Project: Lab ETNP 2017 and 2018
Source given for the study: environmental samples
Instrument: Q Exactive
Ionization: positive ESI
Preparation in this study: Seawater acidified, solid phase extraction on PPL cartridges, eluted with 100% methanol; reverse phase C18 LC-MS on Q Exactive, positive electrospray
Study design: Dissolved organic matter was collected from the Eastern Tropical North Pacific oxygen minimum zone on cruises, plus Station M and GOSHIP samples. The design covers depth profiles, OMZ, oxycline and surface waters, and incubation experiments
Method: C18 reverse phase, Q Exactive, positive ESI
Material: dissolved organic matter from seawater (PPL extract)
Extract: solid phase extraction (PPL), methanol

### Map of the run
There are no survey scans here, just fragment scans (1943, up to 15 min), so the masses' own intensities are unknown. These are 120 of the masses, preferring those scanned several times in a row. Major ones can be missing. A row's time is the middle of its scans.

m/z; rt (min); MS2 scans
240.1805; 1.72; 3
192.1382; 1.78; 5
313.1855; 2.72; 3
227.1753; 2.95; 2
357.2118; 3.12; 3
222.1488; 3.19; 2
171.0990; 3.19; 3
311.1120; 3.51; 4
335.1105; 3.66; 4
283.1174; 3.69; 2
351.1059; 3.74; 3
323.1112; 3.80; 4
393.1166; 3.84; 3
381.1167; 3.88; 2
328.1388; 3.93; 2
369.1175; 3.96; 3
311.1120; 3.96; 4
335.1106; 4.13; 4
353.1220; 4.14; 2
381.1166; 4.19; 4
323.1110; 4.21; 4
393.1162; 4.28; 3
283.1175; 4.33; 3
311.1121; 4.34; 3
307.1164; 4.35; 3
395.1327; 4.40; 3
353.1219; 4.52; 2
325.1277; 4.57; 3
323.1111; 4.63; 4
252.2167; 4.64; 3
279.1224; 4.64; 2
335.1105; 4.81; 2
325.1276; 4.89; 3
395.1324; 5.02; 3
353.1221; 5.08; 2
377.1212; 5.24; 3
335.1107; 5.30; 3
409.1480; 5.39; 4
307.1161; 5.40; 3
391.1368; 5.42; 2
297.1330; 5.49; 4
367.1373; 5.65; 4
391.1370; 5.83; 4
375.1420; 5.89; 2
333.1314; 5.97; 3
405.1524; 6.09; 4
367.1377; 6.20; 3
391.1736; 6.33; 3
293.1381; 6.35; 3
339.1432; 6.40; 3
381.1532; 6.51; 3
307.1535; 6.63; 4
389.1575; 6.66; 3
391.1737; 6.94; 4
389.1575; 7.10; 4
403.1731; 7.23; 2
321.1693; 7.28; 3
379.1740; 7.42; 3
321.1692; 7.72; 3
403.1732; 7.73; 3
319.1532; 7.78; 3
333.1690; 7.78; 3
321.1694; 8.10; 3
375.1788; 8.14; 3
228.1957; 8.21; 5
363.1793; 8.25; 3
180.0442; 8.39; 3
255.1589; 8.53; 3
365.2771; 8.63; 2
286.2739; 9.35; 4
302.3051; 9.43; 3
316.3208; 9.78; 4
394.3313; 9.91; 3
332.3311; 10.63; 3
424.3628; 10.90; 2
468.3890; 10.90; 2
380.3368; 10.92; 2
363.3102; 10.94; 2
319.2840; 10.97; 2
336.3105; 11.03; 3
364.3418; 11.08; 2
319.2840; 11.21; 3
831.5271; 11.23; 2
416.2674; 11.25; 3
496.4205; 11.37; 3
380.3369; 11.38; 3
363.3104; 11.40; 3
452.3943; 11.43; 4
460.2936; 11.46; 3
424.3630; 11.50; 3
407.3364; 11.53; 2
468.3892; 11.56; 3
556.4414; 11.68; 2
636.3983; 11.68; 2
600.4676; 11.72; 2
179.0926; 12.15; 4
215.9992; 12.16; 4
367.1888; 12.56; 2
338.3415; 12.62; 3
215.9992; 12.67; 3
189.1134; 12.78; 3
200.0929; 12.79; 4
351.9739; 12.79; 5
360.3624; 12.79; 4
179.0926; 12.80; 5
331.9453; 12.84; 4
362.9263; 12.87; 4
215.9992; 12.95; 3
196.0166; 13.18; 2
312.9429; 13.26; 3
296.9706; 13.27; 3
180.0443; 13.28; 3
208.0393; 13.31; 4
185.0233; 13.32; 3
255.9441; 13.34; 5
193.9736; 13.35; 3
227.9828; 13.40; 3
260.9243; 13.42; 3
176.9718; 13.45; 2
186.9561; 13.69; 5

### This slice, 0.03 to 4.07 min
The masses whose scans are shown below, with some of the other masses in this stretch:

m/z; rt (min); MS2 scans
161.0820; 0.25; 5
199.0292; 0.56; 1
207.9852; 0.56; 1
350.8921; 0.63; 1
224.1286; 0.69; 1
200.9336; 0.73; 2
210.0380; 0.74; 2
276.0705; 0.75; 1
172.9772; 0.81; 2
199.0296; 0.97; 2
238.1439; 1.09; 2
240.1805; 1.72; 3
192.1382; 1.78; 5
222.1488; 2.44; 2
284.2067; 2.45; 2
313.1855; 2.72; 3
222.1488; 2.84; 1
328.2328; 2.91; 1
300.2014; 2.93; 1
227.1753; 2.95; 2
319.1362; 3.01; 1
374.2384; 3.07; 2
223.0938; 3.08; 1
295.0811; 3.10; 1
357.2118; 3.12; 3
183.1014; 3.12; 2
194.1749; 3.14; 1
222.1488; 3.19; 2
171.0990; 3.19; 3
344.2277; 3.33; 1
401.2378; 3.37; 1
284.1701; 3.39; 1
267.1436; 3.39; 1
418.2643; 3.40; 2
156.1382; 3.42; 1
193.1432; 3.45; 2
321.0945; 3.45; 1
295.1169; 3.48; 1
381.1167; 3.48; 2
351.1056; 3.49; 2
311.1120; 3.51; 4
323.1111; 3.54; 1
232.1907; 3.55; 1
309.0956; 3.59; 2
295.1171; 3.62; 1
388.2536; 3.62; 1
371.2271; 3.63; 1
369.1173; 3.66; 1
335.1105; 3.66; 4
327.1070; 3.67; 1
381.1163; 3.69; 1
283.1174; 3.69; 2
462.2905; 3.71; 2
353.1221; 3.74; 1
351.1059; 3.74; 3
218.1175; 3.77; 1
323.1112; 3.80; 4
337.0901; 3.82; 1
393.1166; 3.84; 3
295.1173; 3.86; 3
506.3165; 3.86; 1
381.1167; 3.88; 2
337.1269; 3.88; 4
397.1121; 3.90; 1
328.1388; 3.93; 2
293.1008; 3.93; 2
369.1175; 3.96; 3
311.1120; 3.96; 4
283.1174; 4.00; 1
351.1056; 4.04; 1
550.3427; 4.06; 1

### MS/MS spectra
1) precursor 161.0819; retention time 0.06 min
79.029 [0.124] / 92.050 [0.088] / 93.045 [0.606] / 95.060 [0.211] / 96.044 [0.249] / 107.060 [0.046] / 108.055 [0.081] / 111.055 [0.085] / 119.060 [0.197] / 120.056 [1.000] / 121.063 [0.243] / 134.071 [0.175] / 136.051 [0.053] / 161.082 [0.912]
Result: Ion formula C8H9N4+; adduct and structure open.
Annotated peaks:
- 79.029: C4H3N2+ loss of C4H6N2
- 92.050: C6H6N+ loss of C2H3N3
- 93.045: C5H5N2+ loss of C3H4N2
- 95.060: C5H7N2+ loss of C3H2N2
- 107.060: C6H7N2+ loss of C2H2N2
- 108.055: C5H6N3+ loss of C3H3N
- 119.060: C7H7N2+ loss of CH2N2
- 120.056: C6H6N3+ loss of C2H3N
- 121.063: C6H7N3+•
- 134.071: C7H8N3+ loss of HCN
- 161.082: C8H9N4+ (precursor)

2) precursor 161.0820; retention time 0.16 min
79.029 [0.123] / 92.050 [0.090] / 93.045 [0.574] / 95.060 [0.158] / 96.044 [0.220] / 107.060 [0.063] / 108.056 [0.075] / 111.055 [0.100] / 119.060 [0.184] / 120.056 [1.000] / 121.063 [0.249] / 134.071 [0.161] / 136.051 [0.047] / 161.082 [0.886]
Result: Ion formula C8H9N4+; adduct and structure open.
Annotated peaks:
- 79.029: C4H3N2+ loss of C4H6N2
- 92.050: C6H6N+ loss of C2H3N3
- 93.045: C5H5N2+ loss of C3H4N2
- 95.060: C5H7N2+ loss of C3H2N2
- 107.060: C6H7N2+ loss of C2H2N2
- 108.056: C5H6N3+ loss of C3H3N
- 119.060: C7H7N2+ loss of CH2N2
- 120.056: C6H6N3+ loss of C2H3N
- 121.063: C6H7N3+•
- 134.071: C7H8N3+ loss of HCN
- 161.082: C8H9N4+ (precursor)

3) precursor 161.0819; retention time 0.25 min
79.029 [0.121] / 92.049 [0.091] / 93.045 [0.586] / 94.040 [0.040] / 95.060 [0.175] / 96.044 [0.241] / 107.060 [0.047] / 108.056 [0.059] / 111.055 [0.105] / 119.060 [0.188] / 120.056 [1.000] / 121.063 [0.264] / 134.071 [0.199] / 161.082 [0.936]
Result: Ion formula C8H9N4+; adduct and structure open.
Annotated peaks:
- 79.029: C4H3N2+ loss of C4H6N2
- 92.049: C6H6N+ loss of C2H3N3
- 93.045: C5H5N2+ loss of C3H4N2
- 95.060: C5H7N2+ loss of C3H2N2
- 107.060: C6H7N2+ loss of C2H2N2
- 108.056: C5H6N3+ loss of C3H3N
- 119.060: C7H7N2+ loss of CH2N2
- 120.056: C6H6N3+ loss of C2H3N
- 121.063: C6H7N3+•
- 134.071: C7H8N3+ loss of HCN
- 161.082: C8H9N4+ (precursor)

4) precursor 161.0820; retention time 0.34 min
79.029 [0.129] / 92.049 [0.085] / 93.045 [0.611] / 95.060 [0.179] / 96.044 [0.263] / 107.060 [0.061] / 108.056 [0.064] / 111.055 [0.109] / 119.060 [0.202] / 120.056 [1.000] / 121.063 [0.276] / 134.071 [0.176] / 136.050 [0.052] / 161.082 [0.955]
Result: Ion formula C8H9N4+; adduct and structure open.
Annotated peaks:
- 79.029: C4H3N2+ loss of C4H6N2
- 92.049: C6H6N+ loss of C2H3N3
- 93.045: C5H5N2+ loss of C3H4N2
- 95.060: C5H7N2+ loss of C3H2N2
- 107.060: C6H7N2+ loss of C2H2N2
- 108.056: C5H6N3+ loss of C3H3N
- 119.060: C7H7N2+ loss of CH2N2
- 120.056: C6H6N3+ loss of C2H3N
- 121.063: C6H7N3+•
- 134.071: C7H8N3+ loss of HCN
- 161.082: C8H9N4+ (precursor)

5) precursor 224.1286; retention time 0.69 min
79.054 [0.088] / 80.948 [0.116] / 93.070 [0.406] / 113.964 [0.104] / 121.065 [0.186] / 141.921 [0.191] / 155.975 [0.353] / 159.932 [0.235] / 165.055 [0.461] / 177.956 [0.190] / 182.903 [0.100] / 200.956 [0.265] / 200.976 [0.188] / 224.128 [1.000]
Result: Best ion formula, uncertain: C12H18NO3+.

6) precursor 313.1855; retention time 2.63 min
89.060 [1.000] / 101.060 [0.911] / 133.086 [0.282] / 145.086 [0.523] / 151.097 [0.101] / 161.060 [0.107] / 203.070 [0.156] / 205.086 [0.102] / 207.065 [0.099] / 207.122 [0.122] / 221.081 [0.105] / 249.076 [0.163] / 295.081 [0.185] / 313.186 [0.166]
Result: Likely formula C13H28O8 ([M+H]+, ion C13H29O8+).
Annotated peaks:
- 89.060: C4H9O2+
- 101.060: C5H9O2+
- 133.086: C6H13O3+ loss of C7H16O5
- 145.086: C7H13O3+
- 151.097: C6H15O4+ loss of C7H14O4
- 161.060: C10H9O2+
- 207.122: C9H19O5+ loss of C4H10O3
- 313.186: C13H29O8+ (precursor)
Candidates for C13H28O8 [M+H]+, with the chance of each:
- OCCOCCOCCOCC(O)COCCOCCO (in silico): 0.08
- OCCOCCOCCOCC(CO)OCCOCCO: 0.06
- pentaerythritol ethoxylate (3/4 EO/OH), OCCOCC(COCCO)(COCCO)COCCO: 0.03
- something else: 0.83

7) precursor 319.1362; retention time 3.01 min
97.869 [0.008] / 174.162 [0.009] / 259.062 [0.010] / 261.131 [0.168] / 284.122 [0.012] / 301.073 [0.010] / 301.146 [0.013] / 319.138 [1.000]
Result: Best ion formula, uncertain: C12H24NaO8+.
Annotated peaks:
- 261.131: C10H22NaO6+ loss of C2H2O2
- 319.138: C12H24NaO8+ (precursor)

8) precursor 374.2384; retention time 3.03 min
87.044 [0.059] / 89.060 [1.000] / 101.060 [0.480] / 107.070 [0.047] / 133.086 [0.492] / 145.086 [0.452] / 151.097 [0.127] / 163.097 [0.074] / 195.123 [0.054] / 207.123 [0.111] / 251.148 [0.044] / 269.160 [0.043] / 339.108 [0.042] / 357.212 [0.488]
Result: Tentatively 1,3-bis[2-[2-(2-hydroxyethoxy)ethoxy]ethoxy]propan-2-ol, OCCOCCOCCOCC(O)COCCOCCOCCO or a related isomer (C15H32O9, [M+NH4]+). Class: Glycerolipids.
Annotated peaks:
- 87.044: C4H7O2+
- 89.060: C4H9O2+
- 101.060: C5H9O2+
- 107.070: C4H11O3+
- 133.086: C6H13O3+
- 145.086: C7H13O3+
- 151.097: C6H15O4+
- 163.097: C7H15O4+
- 195.123: C8H19O5+ loss of C7H17NO4
- 269.160: C11H25O7+ loss of C4H11NO2
- 357.212: C15H33O9+ loss of NH3
Candidates for C15H32O9 [M+NH4]+, with the chance of each:
- 1,3-bis[2-[2-(2-hydroxyethoxy)ethoxy]ethoxy]propan-2-ol, OCCOCCOCCOCC(O)COCCOCCOCCO: 0.32
- OCCOCCOCC(COCCOCCO)OCCOCCO: 0.07
- OCCOCCOCCOCCOCCOCCOCC(O)CO: 0.04
- something else: 0.57

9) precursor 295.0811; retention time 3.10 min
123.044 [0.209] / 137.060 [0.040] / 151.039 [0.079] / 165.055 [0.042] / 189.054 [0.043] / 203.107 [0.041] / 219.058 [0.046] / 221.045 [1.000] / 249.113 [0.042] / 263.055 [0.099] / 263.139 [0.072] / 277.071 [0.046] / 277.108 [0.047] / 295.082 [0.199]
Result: Ion formula C14H15O7+; adduct and structure open.
Annotated peaks:
- 123.044: C7H7O2+ loss of C7H8O5
- 137.060: C8H9O2+ loss of C6H6O5
- 151.039: C8H7O3+ loss of C6H8O4
- 165.055: C9H9O3+ loss of C5H6O4
- 189.054: C11H9O3+ loss of C3H6O4
- 221.045: C11H9O5+ loss of C3H6O2
- 263.055: C13H11O6+ loss of CH4O
- 277.071: C14H13O6+ loss of H2O
- 295.082: C14H15O7+ (precursor)

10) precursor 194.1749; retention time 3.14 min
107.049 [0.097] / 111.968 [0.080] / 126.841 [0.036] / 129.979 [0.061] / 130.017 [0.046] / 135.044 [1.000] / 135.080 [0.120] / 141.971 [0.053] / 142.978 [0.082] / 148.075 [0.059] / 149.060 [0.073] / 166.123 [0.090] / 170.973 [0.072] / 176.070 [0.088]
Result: No formula scored well. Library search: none.

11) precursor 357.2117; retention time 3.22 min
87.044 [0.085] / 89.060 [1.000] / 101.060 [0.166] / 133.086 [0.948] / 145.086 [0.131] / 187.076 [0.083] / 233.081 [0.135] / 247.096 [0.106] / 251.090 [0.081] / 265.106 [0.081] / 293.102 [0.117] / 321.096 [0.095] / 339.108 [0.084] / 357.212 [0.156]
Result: Appears at about the same time as scan 8, and together they fit one molecule, C15H32O9, as [M+NH4]+ there and [M+H]+ here. So this ion is probably C15H33O9+.
Annotated peaks:
- 87.044: C4H7O2+
- 89.060: C4H9O2+
- 101.060: C5H9O2+
- 133.086: C6H13O3+
- 145.086: C7H13O3+
- 187.076: C12H11O2+
- 357.212: C15H33O9+ (precursor)

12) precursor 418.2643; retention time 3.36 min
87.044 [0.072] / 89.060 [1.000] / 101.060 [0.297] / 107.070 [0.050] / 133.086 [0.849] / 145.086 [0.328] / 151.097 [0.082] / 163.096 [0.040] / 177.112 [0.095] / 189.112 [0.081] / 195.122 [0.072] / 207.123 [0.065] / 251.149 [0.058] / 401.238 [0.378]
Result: Likely formula C17H36O10 ([M+NH4]+, ion C17H40NO10+). Class: Glycerolipids.
Annotated peaks:
- 87.044: C4H7O2+
- 89.060: C4H9O2+
- 101.060: C5H9O2+
- 107.070: C4H11O3+
- 133.086: C6H13O3+
- 145.086: C7H13O3+
- 151.097: C6H15O4+
- 163.096: C7H15O4+
- 177.112: C8H17O4+
- 189.112: C9H17O4+
- 195.122: C8H19O5+
- 207.123: C9H19O5+
- 401.238: C17H37O10+ loss of NH3
Candidates for C17H36O10 [M+NH4]+, with the chance of each:
- OCCOCCOCCOCCOCCOCC(O)COCCOCCO (in silico): 0.08
- OCCOCCOCCOCCOCC(O)COCCOCCOCCO (in silico): 0.07
- something else: 0.85

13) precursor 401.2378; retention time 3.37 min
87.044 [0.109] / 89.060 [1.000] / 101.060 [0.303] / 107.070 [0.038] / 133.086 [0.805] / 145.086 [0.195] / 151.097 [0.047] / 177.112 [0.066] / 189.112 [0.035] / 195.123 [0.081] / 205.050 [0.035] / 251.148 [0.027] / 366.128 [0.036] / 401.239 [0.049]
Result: Appears at about the same time as scan 12, and together they fit one molecule, C17H36O10, as [M+NH4]+ there and [M+H]+ here. That would make the ion C17H37O10+.
Annotated peaks:
- 87.044: C4H7O2+
- 89.060: C4H9O2+
- 101.060: C5H9O2+
- 133.086: C6H13O3+
- 145.086: C7H13O3+
- 151.097: C6H15O4+
- 177.112: C8H17O4+
- 195.123: C8H19O5+
- 401.239: C17H37O10+ (precursor)
Candidates for C17H36O10 [M+H]+, with the chance of each:
- OCCOCCOCCOCCOCC(O)COCCOCCOCCO (in silico): 0.08
- OCCOCCOCCOCCOCC(CO)OCCOCCOCCO (in silico): 0.03
- something else: 0.89

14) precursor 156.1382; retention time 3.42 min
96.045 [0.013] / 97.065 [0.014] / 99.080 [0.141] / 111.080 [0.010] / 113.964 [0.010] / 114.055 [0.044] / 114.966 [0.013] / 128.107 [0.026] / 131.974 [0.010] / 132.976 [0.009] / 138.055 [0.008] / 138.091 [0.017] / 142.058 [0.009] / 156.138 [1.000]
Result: Likely formula C9H17NO ([M+H]+, ion C9H18NO+).
Annotated peaks:
- 97.065: C6H9O+ loss of C3H9N
- 99.080: C6H11O+ loss of C3H7N
- 111.080: C7H11O+ loss of C2H7N
- 128.107: C7H14NO+ loss of C2H4
- 156.138: C9H18NO+ (precursor)
Candidates for C9H17NO [M+H]+, with the chance of each:
- N-cyclopropylhexanamide, CCCCCC(=O)NC1CC1: 0.14
- something else: 0.86

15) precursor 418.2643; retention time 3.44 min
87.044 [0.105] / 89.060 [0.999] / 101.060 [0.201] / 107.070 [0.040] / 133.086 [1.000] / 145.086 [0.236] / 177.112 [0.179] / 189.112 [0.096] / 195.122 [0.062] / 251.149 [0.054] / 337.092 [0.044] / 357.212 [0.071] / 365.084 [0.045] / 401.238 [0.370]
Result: Likely formula C17H36O10 ([M+NH4]+, ion C17H40NO10+).
Annotated peaks:
- 87.044: C4H7O2+
- 89.060: C4H9O2+
- 101.060: C5H9O2+
- 133.086: C6H13O3+
- 145.086: C7H13O3+
- 177.112: C8H17O4+
- 189.112: C9H17O4+
- 195.122: C8H19O5+
- 357.212: C15H33O9+ loss of C2H7NO
- 401.238: C17H37O10+ loss of NH3

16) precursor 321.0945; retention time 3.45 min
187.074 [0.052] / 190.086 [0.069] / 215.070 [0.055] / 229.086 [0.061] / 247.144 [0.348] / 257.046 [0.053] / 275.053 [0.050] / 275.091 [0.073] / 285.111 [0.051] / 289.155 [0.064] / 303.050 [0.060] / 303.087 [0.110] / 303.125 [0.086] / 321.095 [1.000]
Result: Mass differences fit C2H6O to 275.053. No formula scored well. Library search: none.

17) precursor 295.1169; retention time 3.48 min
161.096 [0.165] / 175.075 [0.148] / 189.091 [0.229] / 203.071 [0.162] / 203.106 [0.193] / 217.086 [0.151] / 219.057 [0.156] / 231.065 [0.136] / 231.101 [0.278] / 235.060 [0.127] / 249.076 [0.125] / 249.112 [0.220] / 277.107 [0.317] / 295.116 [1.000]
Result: Likely formula C15H18O6 ([M+H]+, ion C15H19O6+).
Annotated peaks:
- 161.096: C11H13O+ loss of C4H6O5
- 175.075: C11H11O2+ loss of C4H8O4
- 189.091: C12H13O2+ loss of C3H6O4
- 203.071: C12H11O3+ loss of C3H8O3
- 203.106: C13H15O2+ loss of C2H4O4
- 217.086: C13H13O3+ loss of C2H6O3
- 231.065: C13H11O4+
- 231.101: C14H15O3+ loss of CH2O2 + H2O
- 235.060: C12H11O5+ loss of C3H8O
- 249.076: C13H13O5+ loss of C2H6O
- 249.112: C14H17O4+ loss of CH2O2
- 277.107: C15H17O5+ loss of H2O
- 295.116: C15H19O6+ (precursor)
Candidates for C15H18O6 [M+H]+, with the chance of each:
- Merrilactone A, CC12OC3C4(C)C(=O)OCC4(C)C4(CC1O)OC(=O)CC324: 0.10
- something else: 0.90

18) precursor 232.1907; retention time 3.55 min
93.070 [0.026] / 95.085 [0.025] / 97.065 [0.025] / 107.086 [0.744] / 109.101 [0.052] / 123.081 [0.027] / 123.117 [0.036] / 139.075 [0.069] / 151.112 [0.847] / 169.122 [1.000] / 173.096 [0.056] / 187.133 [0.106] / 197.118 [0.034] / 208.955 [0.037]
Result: Likely formula C12H22O3 ([M+NH4]+, ion C12H26NO3+).
Annotated peaks:
- 107.086: C8H11+
- 109.101: C8H13+
- 151.112: C10H15O+
- 169.122: C10H17O2+
- 187.133: C10H19O3+ loss of C2H7N

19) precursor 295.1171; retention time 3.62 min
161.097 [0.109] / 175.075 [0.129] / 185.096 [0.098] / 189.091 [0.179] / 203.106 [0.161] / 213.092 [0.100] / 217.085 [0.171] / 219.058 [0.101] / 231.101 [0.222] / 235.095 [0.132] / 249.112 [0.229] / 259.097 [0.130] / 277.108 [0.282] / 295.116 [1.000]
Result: Likely formula C15H18O6 ([M+H]+, ion C15H19O6+).
Annotated peaks:
- 161.097: C11H13O+ loss of C4H6O5
- 175.075: C11H11O2+ loss of C4H8O4
- 185.096: C13H13O+ loss of C2H6O5
- 189.091: C12H13O2+ loss of C3H6O4
- 203.106: C13H15O2+ loss of C2H4O4
- 213.092: C14H13O2+
- 217.085: C13H13O3+ loss of C2H6O3
- 231.101: C14H15O3+ loss of CH2O2 + H2O
- 249.112: C14H17O4+ loss of CH2O2
- 259.097: C15H15O4+ loss of 2 H2O
- 277.108: C15H17O5+ loss of H2O
- 295.116: C15H19O6+ (precursor)
Candidates for C15H18O6 [M+H]+, with the chance of each:
- Merrilactone A, CC12OC3C4(C)C(=O)OCC4(C)C4(CC1O)OC(=O)CC324: 0.10
- something else: 0.90

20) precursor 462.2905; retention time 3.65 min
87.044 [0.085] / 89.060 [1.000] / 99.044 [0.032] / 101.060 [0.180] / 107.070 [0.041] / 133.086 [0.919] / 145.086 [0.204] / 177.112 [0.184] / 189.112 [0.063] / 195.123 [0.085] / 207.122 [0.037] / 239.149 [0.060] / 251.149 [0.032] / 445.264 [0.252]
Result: Likely formula C19H40O11 ([M+NH4]+, ion C19H44NO11+).
Annotated peaks:
- 87.044: C4H7O2+
- 89.060: C4H9O2+
- 101.060: C5H9O2+
- 107.070: C4H11O3+
- 133.086: C6H13O3+
- 145.086: C7H13O3+
- 177.112: C8H17O4+
- 189.112: C9H17O4+
- 195.123: C8H19O5+
- 239.149: C10H23O6+
- 445.264: C19H41O11+ loss of NH3
Candidates for C19H40O11 [M+NH4]+, with the chance of each:
- OCCOCCOCCOCCOCCOCCOCCOCCOCC(O)CO (in silico): 0.08
- OCCOCCOCCOCCOCCOCCOCCOCCOCCOCO: 0.03
- something else: 0.89

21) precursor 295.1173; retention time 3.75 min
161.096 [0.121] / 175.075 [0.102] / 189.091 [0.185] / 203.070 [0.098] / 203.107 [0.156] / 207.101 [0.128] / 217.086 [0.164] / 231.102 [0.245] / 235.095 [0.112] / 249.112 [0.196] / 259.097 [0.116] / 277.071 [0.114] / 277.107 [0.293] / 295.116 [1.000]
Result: Likely formula C15H18O6 ([M+H]+, ion C15H19O6+).
Annotated peaks:
- 161.096: C11H13O+ loss of C4H6O5
- 175.075: C11H11O2+ loss of C4H8O4
- 189.091: C12H13O2+ loss of C3H6O4
- 203.070: C12H11O3+ loss of C3H8O3
- 203.107: C13H15O2+ loss of C2H4O4
- 207.101: C12H15O3+ loss of C3H4O3
- 217.086: C13H13O3+ loss of C2H6O3
- 231.102: C14H15O3+ loss of CH2O2 + H2O
- 249.112: C14H17O4+ loss of CH2O2
- 259.097: C15H15O4+ loss of 2 H2O
- 277.107: C15H17O5+ loss of H2O
- 295.116: C15H19O6+ (precursor)
Candidates for C15H18O6 [M+H]+, with the chance of each:
- Merrilactone A, CC12OC3C4(C)C(=O)OCC4(C)C4(CC1O)OC(=O)CC324: 0.10
- something else: 0.90

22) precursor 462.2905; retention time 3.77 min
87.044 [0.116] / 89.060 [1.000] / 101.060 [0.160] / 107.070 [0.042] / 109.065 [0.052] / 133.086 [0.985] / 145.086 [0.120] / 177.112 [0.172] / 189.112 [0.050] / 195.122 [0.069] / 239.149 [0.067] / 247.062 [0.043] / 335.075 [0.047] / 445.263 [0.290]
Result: Likely formula C19H40O11 ([M+NH4]+, ion C19H44NO11+). Class: Glycerolipids.
Annotated peaks:
- 87.044: C4H7O2+
- 89.060: C4H9O2+
- 101.060: C5H9O2+
- 107.070: C4H11O3+
- 109.065: C7H9O+
- 133.086: C6H13O3+
- 145.086: C7H13O3+
- 177.112: C8H17O4+
- 189.112: C9H17O4+
- 195.122: C8H19O5+
- 239.149: C10H23O6+
Candidates for C19H40O11 [M+NH4]+, with the chance of each:
- OCCOCCOCCOCCOCC(O)COCCOCCOCCOCCO (in silico): 0.06
- OCCOCCOCCOCCOCCOCC(O)COCCOCCOCCO (in silico): 0.05
- something else: 0.89

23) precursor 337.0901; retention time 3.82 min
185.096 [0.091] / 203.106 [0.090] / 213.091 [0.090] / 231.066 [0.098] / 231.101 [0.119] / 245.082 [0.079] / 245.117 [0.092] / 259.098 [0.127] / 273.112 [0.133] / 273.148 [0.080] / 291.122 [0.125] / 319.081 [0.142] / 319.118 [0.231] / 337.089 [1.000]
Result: Mass differences fit H2O to 319.081. No formula scored well. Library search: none.

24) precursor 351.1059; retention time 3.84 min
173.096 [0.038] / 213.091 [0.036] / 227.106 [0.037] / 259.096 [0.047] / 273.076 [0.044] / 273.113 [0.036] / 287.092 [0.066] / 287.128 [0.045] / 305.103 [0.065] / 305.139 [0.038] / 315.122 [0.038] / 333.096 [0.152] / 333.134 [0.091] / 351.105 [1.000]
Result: Ion formula C17H19O8+; adduct and structure open. May be an in-source fragment.
Annotated peaks:
- 173.096: C12H13O+ loss of C5H6O7
- 213.091: C14H13O2+ loss of C3H6O6
- 227.106: C15H15O2+ loss of C2H4O6
- 259.096: C15H15O4+ loss of C2H4O4
- 273.076: C15H13O5+ loss of C2H6O3
- 287.092: C16H15O5+ loss of CH2O2 + H2O
- 305.103: C16H17O6+ loss of CH2O2
- 333.096: C17H17O7+ loss of H2O
- 351.105: C17H19O8+ (precursor)

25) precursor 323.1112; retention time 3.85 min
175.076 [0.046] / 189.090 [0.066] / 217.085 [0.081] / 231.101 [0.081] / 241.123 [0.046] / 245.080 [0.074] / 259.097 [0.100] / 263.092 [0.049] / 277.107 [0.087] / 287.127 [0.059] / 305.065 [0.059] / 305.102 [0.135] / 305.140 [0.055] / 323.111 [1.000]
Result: Ion formula C16H19O7+; adduct and structure open. May be an in-source fragment.
Annotated peaks:
- 175.076: C11H11O2+ loss of C5H8O5
- 189.090: C12H13O2+ loss of C4H6O5
- 217.085: C13H13O3+ loss of C3H6O4
- 231.101: C14H15O3+ loss of C2H4O4
- 245.080: C14H13O4+ loss of C2H6O3
- 259.097: C15H15O4+ loss of CH2O2 + H2O
- 263.092: C14H15O5+ loss of C2H4O2
- 277.107: C15H17O5+ loss of CH2O2
- 305.102: C16H17O6+ loss of H2O
- 323.111: C16H19O7+ (precursor)

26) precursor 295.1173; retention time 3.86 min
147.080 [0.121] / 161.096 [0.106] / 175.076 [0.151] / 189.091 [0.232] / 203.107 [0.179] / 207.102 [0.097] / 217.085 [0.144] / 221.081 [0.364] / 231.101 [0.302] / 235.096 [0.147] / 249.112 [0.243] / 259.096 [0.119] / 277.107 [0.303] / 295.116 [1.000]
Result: Likely formula C15H18O6 ([M+H]+, ion C15H19O6+).
Annotated peaks:
- 147.080: C10H11O+ loss of C5H8O5
- 161.096: C11H13O+ loss of C4H6O5
- 175.076: C11H11O2+ loss of C4H8O4
- 189.091: C12H13O2+ loss of C3H6O4
- 203.107: C13H15O2+ loss of C2H4O4
- 207.102: C12H15O3+ loss of C3H4O3
- 217.085: C13H13O3+ loss of C2H6O3
- 221.081: C12H13O4+ loss of C3H6O2
- 231.101: C14H15O3+ loss of CH2O2 + H2O
- 235.096: C13H15O4+ loss of C2H4O2
- 249.112: C14H17O4+ loss of CH2O2
- 259.096: C15H15O4+ loss of 2 H2O
- 277.107: C15H17O5+ loss of H2O
- 295.116: C15H19O6+ (precursor)
Candidates for C15H18O6 [M+H]+, with the chance of each:
- Merrilactone A, CC12OC3C4(C)C(=O)OCC4(C)C4(CC1O)OC(=O)CC324: 0.10
- something else: 0.90

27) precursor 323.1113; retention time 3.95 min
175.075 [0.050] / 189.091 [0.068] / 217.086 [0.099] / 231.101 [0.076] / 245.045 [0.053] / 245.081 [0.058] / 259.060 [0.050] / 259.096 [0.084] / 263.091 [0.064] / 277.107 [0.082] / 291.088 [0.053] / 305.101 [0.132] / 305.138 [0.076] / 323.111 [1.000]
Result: Ion formula C16H19O7+; adduct and structure open. May be an in-source fragment.
Annotated peaks:
- 175.075: C11H11O2+ loss of C5H8O5
- 189.091: C12H13O2+ loss of C4H6O5
- 217.086: C13H13O3+ loss of C3H6O4
- 231.101: C14H15O3+ loss of C2H4O4
- 245.045: C13H9O5+
- 245.081: C14H13O4+ loss of C2H6O3
- 259.060: C14H11O5+
- 259.096: C15H15O4+ loss of CH2O2 + H2O
- 263.091: C14H15O5+ loss of C2H4O2
- 277.107: C15H17O5+ loss of CH2O2
- 305.101: C16H17O6+ loss of H2O
- 323.111: C16H19O7+ (precursor)

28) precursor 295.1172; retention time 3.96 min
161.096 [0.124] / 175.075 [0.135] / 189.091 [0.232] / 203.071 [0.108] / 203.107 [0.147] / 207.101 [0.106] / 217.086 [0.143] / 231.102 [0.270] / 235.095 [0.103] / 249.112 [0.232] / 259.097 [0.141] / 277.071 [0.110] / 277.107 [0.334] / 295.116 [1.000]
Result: Ion formula C15H19O6+; adduct and structure open.
Annotated peaks:
- 161.096: C11H13O+ loss of C4H6O5
- 175.075: C11H11O2+ loss of C4H8O4
- 189.091: C12H13O2+ loss of C3H6O4
- 203.071: C12H11O3+ loss of C3H8O3
- 203.107: C13H15O2+ loss of C2H4O4
- 207.101: C12H15O3+ loss of C3H4O3
- 217.086: C13H13O3+ loss of C2H6O3
- 231.102: C14H15O3+ loss of CH2O2 + H2O
- 235.095: C13H15O4+ loss of C2H4O2
- 249.112: C14H17O4+ loss of CH2O2
- 277.107: C15H17O5+ loss of H2O
- 295.116: C15H19O6+ (precursor)

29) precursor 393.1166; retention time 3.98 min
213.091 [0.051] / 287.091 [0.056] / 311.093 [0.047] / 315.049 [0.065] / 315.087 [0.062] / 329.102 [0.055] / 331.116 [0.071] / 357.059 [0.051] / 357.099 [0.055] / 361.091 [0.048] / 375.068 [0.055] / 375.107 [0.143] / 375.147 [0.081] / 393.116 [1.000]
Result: Mass differences fit H2O to 375.107, CH4O to 361.091. No formula scored well. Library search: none.

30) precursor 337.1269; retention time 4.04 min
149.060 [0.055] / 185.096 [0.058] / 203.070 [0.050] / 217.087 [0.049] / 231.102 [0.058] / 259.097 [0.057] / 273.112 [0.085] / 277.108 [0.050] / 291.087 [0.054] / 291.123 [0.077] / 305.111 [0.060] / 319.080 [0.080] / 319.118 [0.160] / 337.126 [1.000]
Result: Best ion formula, uncertain: C17H21O7+. This scan alone may not settle the call.
Annotated peaks:
- 149.060: C9H9O2+ loss of C8H12O5
- 185.096: C13H13O+ loss of C4H8O6
- 203.070: C12H11O3+ loss of C5H10O4
- 217.087: C13H13O3+ loss of C4H8O4
- 231.102: C14H15O3+ loss of C3H6O4
- 259.097: C15H15O4+ loss of C2H6O3
- 273.112: C16H17O4+ loss of CH2O2 + H2O
- 291.087: C15H15O6+ loss of C2H6O
- 291.123: C16H19O5+ loss of CH2O2
- 319.118: C17H19O6+ loss of H2O
- 337.126: C17H21O7+ (precursor)

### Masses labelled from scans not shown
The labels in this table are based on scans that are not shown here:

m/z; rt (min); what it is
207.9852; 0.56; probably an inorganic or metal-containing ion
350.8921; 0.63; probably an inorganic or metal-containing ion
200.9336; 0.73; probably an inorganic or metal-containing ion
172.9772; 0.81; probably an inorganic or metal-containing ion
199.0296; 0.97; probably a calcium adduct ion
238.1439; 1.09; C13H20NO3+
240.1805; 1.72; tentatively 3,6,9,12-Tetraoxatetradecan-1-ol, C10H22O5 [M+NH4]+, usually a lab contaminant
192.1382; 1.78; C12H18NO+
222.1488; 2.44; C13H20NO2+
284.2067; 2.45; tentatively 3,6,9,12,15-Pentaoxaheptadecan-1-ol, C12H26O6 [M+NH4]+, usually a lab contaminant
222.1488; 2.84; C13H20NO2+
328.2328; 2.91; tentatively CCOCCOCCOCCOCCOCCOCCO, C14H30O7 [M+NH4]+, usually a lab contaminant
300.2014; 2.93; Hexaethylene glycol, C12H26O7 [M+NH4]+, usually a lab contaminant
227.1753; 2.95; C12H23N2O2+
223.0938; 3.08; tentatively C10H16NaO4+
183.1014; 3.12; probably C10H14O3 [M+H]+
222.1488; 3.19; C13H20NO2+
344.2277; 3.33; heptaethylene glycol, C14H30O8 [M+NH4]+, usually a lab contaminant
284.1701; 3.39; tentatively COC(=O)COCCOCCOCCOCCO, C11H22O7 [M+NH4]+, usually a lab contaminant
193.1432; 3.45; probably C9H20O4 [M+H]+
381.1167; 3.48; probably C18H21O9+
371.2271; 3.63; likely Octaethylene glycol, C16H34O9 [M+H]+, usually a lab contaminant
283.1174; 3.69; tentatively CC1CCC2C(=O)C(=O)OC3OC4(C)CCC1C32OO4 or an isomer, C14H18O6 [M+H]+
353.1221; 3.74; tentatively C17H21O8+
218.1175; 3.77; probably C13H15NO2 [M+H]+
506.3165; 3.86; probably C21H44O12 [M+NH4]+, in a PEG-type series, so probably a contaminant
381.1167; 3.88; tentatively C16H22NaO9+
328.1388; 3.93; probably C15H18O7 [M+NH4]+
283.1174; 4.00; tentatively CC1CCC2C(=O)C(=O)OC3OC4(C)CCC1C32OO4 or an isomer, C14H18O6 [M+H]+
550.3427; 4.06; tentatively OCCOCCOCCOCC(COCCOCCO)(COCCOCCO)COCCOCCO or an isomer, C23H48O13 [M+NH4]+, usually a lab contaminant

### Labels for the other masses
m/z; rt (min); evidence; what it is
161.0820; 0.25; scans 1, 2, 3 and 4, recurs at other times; C8H9N4+ (perhaps background, or a peak's tail)
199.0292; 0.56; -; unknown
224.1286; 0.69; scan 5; tentatively C12H18NO3+
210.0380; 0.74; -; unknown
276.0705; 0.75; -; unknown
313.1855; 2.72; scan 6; probably C13H28O8 [M+H]+
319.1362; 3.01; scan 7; tentatively C12H24NaO8+
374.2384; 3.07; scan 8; tentatively 1,3-bis[2-[2-(2-hydroxyethoxy)ethoxy]ethoxy]propan-2-ol or an isomer, C15H32O9 [M+NH4]+, usually a lab contaminant
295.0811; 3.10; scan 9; C14H15O7+
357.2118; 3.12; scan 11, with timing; probably [M+H]+ of the molecule that gives 374.2384 (C15H32O9), usually a lab contaminant
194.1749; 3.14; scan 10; unknown
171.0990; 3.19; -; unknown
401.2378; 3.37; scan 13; probably C17H36O10 [M+H]+
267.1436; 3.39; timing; probably [M+H]+ of the molecule that gives 284.1701 (tentatively COC(=O)COCCOCCOCCOCCO), usually a lab contaminant
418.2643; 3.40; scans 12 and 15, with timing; probably [M+NH4]+ of the molecule that gives 401.2378 (C17H36O10)
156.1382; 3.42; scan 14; probably C9H17NO [M+H]+
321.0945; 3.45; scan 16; unknown
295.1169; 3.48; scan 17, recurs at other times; probably C15H18O6 [M+H]+ (perhaps background, or a peak's tail)
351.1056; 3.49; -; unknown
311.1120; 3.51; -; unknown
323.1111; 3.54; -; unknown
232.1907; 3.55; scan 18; probably C12H22O3 [M+NH4]+
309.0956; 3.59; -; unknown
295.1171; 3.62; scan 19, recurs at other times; probably C15H18O6 [M+H]+ (perhaps background, or a peak's tail)
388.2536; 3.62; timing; probably [M+NH4]+ of the molecule that gives 371.2271 (likely Octaethylene glycol), usually a lab contaminant
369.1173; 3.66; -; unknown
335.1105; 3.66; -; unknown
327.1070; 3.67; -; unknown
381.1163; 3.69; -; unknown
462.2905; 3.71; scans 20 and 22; probably C19H40O11 [M+NH4]+, in a PEG-type series, so probably a contaminant
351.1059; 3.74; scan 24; probably C17H19O8+
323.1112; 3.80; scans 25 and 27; probably C16H19O7+
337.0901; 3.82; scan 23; unknown
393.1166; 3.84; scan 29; unknown
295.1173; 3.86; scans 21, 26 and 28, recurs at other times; probably C15H18O6 [M+H]+ (perhaps background, or a peak's tail)
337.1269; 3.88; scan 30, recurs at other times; tentatively C17H21O7+ (perhaps background, or a peak's tail)
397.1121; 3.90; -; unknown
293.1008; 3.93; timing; probably [M+H-H2O]+ of the molecule that gives 328.1388 (C15H18O7)
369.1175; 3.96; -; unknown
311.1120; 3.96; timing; probably [M+H]+ of the molecule that gives 328.1388 (C15H18O7)
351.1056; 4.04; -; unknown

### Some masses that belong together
- At 3.07 min, 2 masses probably come from one molecule, tentatively 1,3-bis[2-[2-(2-hydroxyethoxy)ethoxy]ethoxy]propan-2-ol or an isomer (C15H32O9), usually a lab contaminant: 374.2384 [M+NH4]+ and 357.2118 [M+H]+.
- At 3.37 min, 2 masses probably come from one molecule, C17H36O10: 401.2378 [M+H]+ and 418.2643 [M+NH4]+.
- At 3.39 min, 2 masses probably come from one molecule, tentatively COC(=O)COCCOCCOCCOCCO (C11H22O7), usually a lab contaminant: 284.1701 [M+NH4]+ and 267.1436 [M+H]+.
- At 3.63 min, 2 masses probably come from one molecule, likely Octaethylene glycol (C16H34O9), usually a lab contaminant: 371.2271 [M+H]+ and 388.2536 [M+NH4]+.
- At 3.93 min, 3 masses probably come from one molecule, C15H18O7: 328.1388 [M+NH4]+, 311.1120 [M+H]+ and 293.1008 [M+H-H2O]+.